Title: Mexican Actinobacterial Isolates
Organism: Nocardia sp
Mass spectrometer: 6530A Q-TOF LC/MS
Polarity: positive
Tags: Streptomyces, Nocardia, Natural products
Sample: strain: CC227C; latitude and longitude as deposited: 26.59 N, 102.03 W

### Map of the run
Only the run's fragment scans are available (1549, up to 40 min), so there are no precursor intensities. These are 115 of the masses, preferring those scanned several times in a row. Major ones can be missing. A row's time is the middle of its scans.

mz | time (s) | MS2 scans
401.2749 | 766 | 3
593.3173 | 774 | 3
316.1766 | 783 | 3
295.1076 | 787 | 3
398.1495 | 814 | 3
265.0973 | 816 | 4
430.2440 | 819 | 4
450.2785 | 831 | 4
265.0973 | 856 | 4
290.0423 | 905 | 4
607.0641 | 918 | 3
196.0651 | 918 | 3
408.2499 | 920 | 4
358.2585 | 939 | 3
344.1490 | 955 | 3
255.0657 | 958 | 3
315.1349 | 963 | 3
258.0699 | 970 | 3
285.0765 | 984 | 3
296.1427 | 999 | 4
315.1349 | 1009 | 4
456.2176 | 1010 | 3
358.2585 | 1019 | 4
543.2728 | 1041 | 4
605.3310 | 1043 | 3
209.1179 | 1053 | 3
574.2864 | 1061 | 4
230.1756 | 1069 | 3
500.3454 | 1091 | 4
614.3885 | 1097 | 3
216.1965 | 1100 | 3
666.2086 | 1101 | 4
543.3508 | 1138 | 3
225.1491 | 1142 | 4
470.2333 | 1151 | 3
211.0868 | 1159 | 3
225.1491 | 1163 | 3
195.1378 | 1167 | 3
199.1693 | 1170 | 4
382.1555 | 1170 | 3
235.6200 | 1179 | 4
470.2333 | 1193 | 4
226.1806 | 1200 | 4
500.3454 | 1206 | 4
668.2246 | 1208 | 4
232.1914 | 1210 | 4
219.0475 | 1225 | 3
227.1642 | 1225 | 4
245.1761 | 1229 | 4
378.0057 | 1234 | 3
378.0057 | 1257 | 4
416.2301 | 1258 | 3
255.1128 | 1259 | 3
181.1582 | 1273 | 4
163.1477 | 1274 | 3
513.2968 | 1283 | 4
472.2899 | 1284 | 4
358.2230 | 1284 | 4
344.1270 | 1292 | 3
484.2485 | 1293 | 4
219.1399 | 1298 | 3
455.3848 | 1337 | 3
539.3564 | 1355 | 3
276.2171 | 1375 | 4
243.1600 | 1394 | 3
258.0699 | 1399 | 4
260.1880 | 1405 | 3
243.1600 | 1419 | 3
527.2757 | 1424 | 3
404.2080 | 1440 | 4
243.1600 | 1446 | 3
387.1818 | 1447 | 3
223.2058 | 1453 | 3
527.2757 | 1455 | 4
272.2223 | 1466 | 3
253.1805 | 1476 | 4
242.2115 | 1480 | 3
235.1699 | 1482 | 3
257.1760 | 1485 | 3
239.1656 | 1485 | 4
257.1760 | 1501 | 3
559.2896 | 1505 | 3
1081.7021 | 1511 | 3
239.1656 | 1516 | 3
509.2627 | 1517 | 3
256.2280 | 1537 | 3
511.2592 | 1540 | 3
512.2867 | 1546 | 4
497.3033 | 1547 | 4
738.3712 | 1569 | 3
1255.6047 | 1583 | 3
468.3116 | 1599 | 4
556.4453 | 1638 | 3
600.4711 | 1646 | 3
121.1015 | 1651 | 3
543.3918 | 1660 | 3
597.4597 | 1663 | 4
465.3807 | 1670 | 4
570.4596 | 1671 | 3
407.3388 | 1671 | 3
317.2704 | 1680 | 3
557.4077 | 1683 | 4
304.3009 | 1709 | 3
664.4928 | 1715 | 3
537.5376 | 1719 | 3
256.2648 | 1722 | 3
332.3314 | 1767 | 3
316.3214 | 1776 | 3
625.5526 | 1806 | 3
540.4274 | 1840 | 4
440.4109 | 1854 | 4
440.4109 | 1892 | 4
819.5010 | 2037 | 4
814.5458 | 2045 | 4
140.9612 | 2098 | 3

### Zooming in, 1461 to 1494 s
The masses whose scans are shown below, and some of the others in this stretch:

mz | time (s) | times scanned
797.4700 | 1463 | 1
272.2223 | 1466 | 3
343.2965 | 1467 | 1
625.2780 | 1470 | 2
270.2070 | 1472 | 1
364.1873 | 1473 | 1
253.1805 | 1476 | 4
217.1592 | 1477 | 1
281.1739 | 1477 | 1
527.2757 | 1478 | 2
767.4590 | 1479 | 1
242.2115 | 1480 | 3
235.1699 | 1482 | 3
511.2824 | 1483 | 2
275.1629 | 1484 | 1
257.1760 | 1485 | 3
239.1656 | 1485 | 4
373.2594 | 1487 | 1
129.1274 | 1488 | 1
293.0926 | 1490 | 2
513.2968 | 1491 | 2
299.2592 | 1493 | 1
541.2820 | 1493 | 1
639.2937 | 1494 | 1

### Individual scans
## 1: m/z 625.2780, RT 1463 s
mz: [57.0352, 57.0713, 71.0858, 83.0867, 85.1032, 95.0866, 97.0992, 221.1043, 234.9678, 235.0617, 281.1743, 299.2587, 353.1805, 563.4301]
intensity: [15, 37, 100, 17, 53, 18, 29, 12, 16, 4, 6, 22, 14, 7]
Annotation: By mass alone: 97.0992 C7H13+, 95.0866 C7H11+, 83.0867 C6H11+, 71.0858 C5H11+, 57.0713 C4H9+.

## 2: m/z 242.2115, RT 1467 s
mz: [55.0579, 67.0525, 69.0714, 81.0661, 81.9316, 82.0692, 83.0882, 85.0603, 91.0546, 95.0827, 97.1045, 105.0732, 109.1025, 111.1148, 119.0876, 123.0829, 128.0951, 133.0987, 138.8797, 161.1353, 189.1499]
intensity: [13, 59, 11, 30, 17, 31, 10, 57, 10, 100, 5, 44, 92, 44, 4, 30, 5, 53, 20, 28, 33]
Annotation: Tentative composition C14H28NO2+. Much of the strong signal is not assigned to this ion.

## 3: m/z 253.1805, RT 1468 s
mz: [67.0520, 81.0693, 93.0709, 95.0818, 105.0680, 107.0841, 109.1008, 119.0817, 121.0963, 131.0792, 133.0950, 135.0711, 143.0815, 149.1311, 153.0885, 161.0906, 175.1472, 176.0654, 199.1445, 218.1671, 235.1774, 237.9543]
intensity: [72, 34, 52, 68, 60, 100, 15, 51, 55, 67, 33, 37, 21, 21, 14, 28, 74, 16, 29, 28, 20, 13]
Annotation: Composition C15H25O3+; not identified further. Much of the strong signal is not assigned to this ion.

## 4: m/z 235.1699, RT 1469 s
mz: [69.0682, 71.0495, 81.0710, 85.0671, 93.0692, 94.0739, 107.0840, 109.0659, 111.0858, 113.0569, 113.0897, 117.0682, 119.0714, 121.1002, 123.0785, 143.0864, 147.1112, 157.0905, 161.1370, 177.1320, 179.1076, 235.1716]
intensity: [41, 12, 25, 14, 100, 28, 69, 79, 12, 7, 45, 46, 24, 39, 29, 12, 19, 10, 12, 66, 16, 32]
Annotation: Tentative composition C15H23O2+.
Chance of each structure for C15H22O2 [M+H]+:
- Curcumenone, CC(=O)CCC1C2CC(=C(C)C)C(=O)CC12C, p=17%
- CC(=O)CCC(=CC1=C(C)CCC1=O)C(C)C, p=4%
- Mitibetaimol A, CC1=CC(O)C(C)(C)C=CC(=O)C(C)=CCC1, p=4%
- something else, p=75%

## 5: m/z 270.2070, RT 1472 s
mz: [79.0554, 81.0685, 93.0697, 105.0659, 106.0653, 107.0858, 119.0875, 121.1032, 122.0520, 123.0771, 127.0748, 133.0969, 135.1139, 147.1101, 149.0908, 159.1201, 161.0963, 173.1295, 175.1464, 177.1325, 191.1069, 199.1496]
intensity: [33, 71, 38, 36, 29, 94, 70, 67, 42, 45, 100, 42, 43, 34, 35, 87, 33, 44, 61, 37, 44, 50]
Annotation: Composition C15H28NO3+; not identified further. Much of the strong signal is not assigned to this ion.

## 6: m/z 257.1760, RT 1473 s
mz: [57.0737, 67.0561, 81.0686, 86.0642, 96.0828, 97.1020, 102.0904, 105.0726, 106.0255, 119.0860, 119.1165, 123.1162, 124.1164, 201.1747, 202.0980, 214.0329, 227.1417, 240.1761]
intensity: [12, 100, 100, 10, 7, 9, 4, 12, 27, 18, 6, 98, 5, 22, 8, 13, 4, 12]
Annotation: By mass alone: 97.1020 C7H13+.

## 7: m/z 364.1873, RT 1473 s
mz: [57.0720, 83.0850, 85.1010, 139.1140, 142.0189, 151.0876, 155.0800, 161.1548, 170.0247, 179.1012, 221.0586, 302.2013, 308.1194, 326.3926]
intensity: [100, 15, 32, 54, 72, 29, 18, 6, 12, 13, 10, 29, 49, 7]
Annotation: By mass alone: 161.1548 C9H21O2+, 85.1010 C6H13+, 83.0850 C6H11+.

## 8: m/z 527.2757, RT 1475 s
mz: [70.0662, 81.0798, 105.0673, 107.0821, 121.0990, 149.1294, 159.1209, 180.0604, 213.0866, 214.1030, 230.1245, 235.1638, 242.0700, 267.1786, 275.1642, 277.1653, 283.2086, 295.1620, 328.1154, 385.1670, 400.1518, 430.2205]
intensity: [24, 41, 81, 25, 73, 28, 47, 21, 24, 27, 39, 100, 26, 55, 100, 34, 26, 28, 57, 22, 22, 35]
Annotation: By mass alone: 70.0662 C4H8N+. Possible markers: 70.0662 (proline immonium).

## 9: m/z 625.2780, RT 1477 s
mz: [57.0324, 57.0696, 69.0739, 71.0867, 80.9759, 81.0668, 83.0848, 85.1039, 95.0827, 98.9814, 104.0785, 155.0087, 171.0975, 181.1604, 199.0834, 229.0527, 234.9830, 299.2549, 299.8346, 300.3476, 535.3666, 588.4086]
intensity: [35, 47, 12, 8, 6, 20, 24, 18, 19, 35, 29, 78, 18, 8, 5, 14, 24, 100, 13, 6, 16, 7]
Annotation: By mass alone: 83.0848 C6H11+, 71.0867 C5H11+, 57.0696 C4H9+, 57.0324 C3H5O+.

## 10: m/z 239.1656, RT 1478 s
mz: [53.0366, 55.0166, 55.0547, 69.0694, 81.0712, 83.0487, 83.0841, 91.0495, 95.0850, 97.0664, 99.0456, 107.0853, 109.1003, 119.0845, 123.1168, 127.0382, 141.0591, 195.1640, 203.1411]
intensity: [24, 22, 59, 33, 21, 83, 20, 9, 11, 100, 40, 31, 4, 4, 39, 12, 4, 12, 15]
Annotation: Tentative composition C14H23O3+. This scan alone may not settle the call.
Chance of each structure for C14H22O3 [M+H]+:
- Saccharomonopyrone C, CCCCCCCc1oc(=O)c(C)c(O)c1C, p=13%
- VLP R, COc1cc(CCCCC(C)C)oc(=O)c1C, p=10%
- rumphellolide I, CC1(C)CC2C3CCC(O)C(C)(O3)C(=O)CC21, p=8%
- Saccharomonopyrone B, Cc1c(CCCCC(C)C)oc(=O)c(C)c1O, p=6%
- something else, p=63%

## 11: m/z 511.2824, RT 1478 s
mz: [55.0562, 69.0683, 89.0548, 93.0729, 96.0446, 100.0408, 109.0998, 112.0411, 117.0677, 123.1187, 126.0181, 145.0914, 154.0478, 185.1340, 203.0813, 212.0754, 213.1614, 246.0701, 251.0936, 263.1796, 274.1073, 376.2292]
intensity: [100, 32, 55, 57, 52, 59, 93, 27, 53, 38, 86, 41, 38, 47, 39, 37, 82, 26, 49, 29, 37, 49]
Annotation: By mass alone: 100.0408 C4H6NO2+, 69.0683 C5H9+.

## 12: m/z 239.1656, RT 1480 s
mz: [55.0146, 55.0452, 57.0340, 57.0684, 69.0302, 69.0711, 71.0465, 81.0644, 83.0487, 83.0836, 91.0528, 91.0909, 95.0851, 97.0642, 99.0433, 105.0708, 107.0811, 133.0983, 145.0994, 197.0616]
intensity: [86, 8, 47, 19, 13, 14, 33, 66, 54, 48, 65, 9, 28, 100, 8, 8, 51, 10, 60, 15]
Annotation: Tentative composition C14H23O3+. This scan alone may not settle the call.
Chance of each structure for C14H22O3 [M+H]+:
- Saccharomonopyrone C, CCCCCCCc1oc(=O)c(C)c(O)c1C, p=13%
- VLP R, COc1cc(CCCCC(C)C)oc(=O)c1C, p=10%
- rumphellolide I, CC1(C)CC2C3CCC(O)C(C)(O3)C(=O)CC21, p=8%
- Saccharomonopyrone B, Cc1c(CCCCC(C)C)oc(=O)c(C)c1O, p=6%
- something else, p=63%

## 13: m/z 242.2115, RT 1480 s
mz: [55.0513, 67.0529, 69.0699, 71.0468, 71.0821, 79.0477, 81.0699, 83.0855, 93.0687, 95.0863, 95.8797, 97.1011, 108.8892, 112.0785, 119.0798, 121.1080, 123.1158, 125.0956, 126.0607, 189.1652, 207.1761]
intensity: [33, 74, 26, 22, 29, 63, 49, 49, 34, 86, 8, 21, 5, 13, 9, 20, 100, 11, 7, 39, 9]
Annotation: Tentative composition C14H28NO2+.

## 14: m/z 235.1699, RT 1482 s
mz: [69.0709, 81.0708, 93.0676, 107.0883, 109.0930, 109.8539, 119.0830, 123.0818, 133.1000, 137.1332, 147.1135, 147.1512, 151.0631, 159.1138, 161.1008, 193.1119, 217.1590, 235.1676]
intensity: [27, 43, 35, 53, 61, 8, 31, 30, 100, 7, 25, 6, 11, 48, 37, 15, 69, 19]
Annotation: Ion C15H23O2+, likely [M+H]+ of C15H22O2; structure open. Much of the strong signal is not assigned to this ion.

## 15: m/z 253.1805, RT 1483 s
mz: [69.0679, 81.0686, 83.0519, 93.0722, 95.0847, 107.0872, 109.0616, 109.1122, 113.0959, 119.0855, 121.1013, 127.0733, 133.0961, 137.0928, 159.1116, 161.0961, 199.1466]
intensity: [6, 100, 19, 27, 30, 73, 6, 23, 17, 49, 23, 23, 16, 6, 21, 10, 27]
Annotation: Ion C15H25O3+, likely [M+H]+ of C15H24O3; structure open.

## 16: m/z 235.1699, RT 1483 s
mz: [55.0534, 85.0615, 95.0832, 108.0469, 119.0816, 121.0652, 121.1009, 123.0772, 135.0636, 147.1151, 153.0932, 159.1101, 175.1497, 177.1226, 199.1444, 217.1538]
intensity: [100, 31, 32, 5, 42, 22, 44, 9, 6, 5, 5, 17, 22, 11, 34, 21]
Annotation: Composition C15H23O2+; not identified further. Much of the strong signal is not assigned to this ion.

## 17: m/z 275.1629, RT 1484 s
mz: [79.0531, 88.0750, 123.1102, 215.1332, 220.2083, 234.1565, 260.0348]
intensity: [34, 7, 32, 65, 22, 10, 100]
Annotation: Composition C15H24NaO3+; not identified further. This ion alone may not settle the call.

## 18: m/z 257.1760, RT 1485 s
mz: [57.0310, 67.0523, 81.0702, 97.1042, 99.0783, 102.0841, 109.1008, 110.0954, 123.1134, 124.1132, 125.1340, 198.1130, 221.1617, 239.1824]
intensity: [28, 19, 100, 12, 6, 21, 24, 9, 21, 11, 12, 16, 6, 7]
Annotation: [M+H]+ of C14H24O4; best candidate, uncertain: 1,4-Cyclohexanedimethanol diglycidyl ether, C1CC(COCC2CO2)CCC1COCC1CO1.

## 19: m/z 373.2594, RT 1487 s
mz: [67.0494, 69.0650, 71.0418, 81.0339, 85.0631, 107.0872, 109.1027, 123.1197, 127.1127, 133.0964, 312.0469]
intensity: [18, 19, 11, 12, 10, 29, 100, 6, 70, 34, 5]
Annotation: Tentative composition C20H37O6+.

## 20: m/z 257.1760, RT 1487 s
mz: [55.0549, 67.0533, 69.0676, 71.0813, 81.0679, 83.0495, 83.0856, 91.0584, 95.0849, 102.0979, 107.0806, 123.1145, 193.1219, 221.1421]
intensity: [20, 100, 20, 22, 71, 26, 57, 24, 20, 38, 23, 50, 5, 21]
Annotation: Tentative composition C14H25O4+. This ion alone may not settle the call.

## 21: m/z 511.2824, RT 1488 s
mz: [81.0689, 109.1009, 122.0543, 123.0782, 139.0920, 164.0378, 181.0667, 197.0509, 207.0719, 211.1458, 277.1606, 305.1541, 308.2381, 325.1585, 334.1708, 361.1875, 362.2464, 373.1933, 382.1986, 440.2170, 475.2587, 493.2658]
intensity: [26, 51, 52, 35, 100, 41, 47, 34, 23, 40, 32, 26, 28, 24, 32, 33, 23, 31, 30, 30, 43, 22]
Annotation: Precursor loses 2 H2O to 475.2587.

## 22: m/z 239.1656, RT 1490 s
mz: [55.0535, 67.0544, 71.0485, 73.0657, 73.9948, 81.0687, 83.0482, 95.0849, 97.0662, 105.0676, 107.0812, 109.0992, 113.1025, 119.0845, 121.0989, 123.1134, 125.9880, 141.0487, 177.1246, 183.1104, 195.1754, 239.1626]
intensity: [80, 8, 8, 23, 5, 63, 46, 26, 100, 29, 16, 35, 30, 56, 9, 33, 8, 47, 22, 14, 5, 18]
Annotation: Tentative composition C14H23O3+.
Chance of each structure for C14H22O3 [M+H]+:
- CC1(C)CC2OC(=O)CCC3OC3(C)CCC21, p=5%
- rumphellolide I, CC1(C)CC2C3CCC(O)C(C)(O3)C(=O)CC21, p=5%
- something else, p=90%

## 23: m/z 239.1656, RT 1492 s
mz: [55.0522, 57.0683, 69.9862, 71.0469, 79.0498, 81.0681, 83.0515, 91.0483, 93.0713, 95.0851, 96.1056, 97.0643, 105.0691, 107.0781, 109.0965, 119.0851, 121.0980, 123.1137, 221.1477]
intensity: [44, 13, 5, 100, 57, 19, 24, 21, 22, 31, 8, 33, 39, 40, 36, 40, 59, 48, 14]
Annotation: Tentative composition C14H23O3+. Much of the strong signal is not assigned to this ion.

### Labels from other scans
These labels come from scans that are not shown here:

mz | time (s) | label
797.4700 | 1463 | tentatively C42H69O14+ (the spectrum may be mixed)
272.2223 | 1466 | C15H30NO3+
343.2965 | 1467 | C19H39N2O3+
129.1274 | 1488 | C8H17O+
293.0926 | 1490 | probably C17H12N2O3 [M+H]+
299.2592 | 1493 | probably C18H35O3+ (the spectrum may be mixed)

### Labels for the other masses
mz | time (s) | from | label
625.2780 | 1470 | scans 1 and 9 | not assigned
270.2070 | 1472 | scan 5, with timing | probably [M+NH4]+ of the molecule that gives 253.1805 (C15H24O3)
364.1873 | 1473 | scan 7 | not assigned
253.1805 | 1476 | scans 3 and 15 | probably C15H24O3 [M+H]+
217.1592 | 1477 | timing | probably [M+H-2H2O]+ of the molecule that gives 253.1805 (C15H24O3)
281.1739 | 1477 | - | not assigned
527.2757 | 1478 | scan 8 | not assigned
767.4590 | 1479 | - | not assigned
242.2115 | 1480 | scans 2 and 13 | tentatively C14H28NO2+ (the spectrum may be mixed)
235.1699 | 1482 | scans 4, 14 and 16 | probably C15H22O2 [M+H]+ (the spectrum may be mixed)
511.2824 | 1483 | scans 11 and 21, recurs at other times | not assigned (perhaps background, or a peak's tail)
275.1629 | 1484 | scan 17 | probably C15H24NaO3+
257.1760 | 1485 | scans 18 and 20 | tentatively 1,4-Cyclohexanedimethanol diglycidyl ether, C14H24O4 [M+H]+
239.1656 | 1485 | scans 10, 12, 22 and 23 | tentatively C14H23O3+
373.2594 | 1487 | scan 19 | tentatively C20H37O6+
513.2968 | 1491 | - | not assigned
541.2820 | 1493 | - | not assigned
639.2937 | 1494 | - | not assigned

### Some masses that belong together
- At 1476 s, 3 masses probably come from one molecule, C15H24O3: 253.1805 [M+H]+, 270.2070 [M+NH4]+ and 217.1592 [M+H-2H2O]+.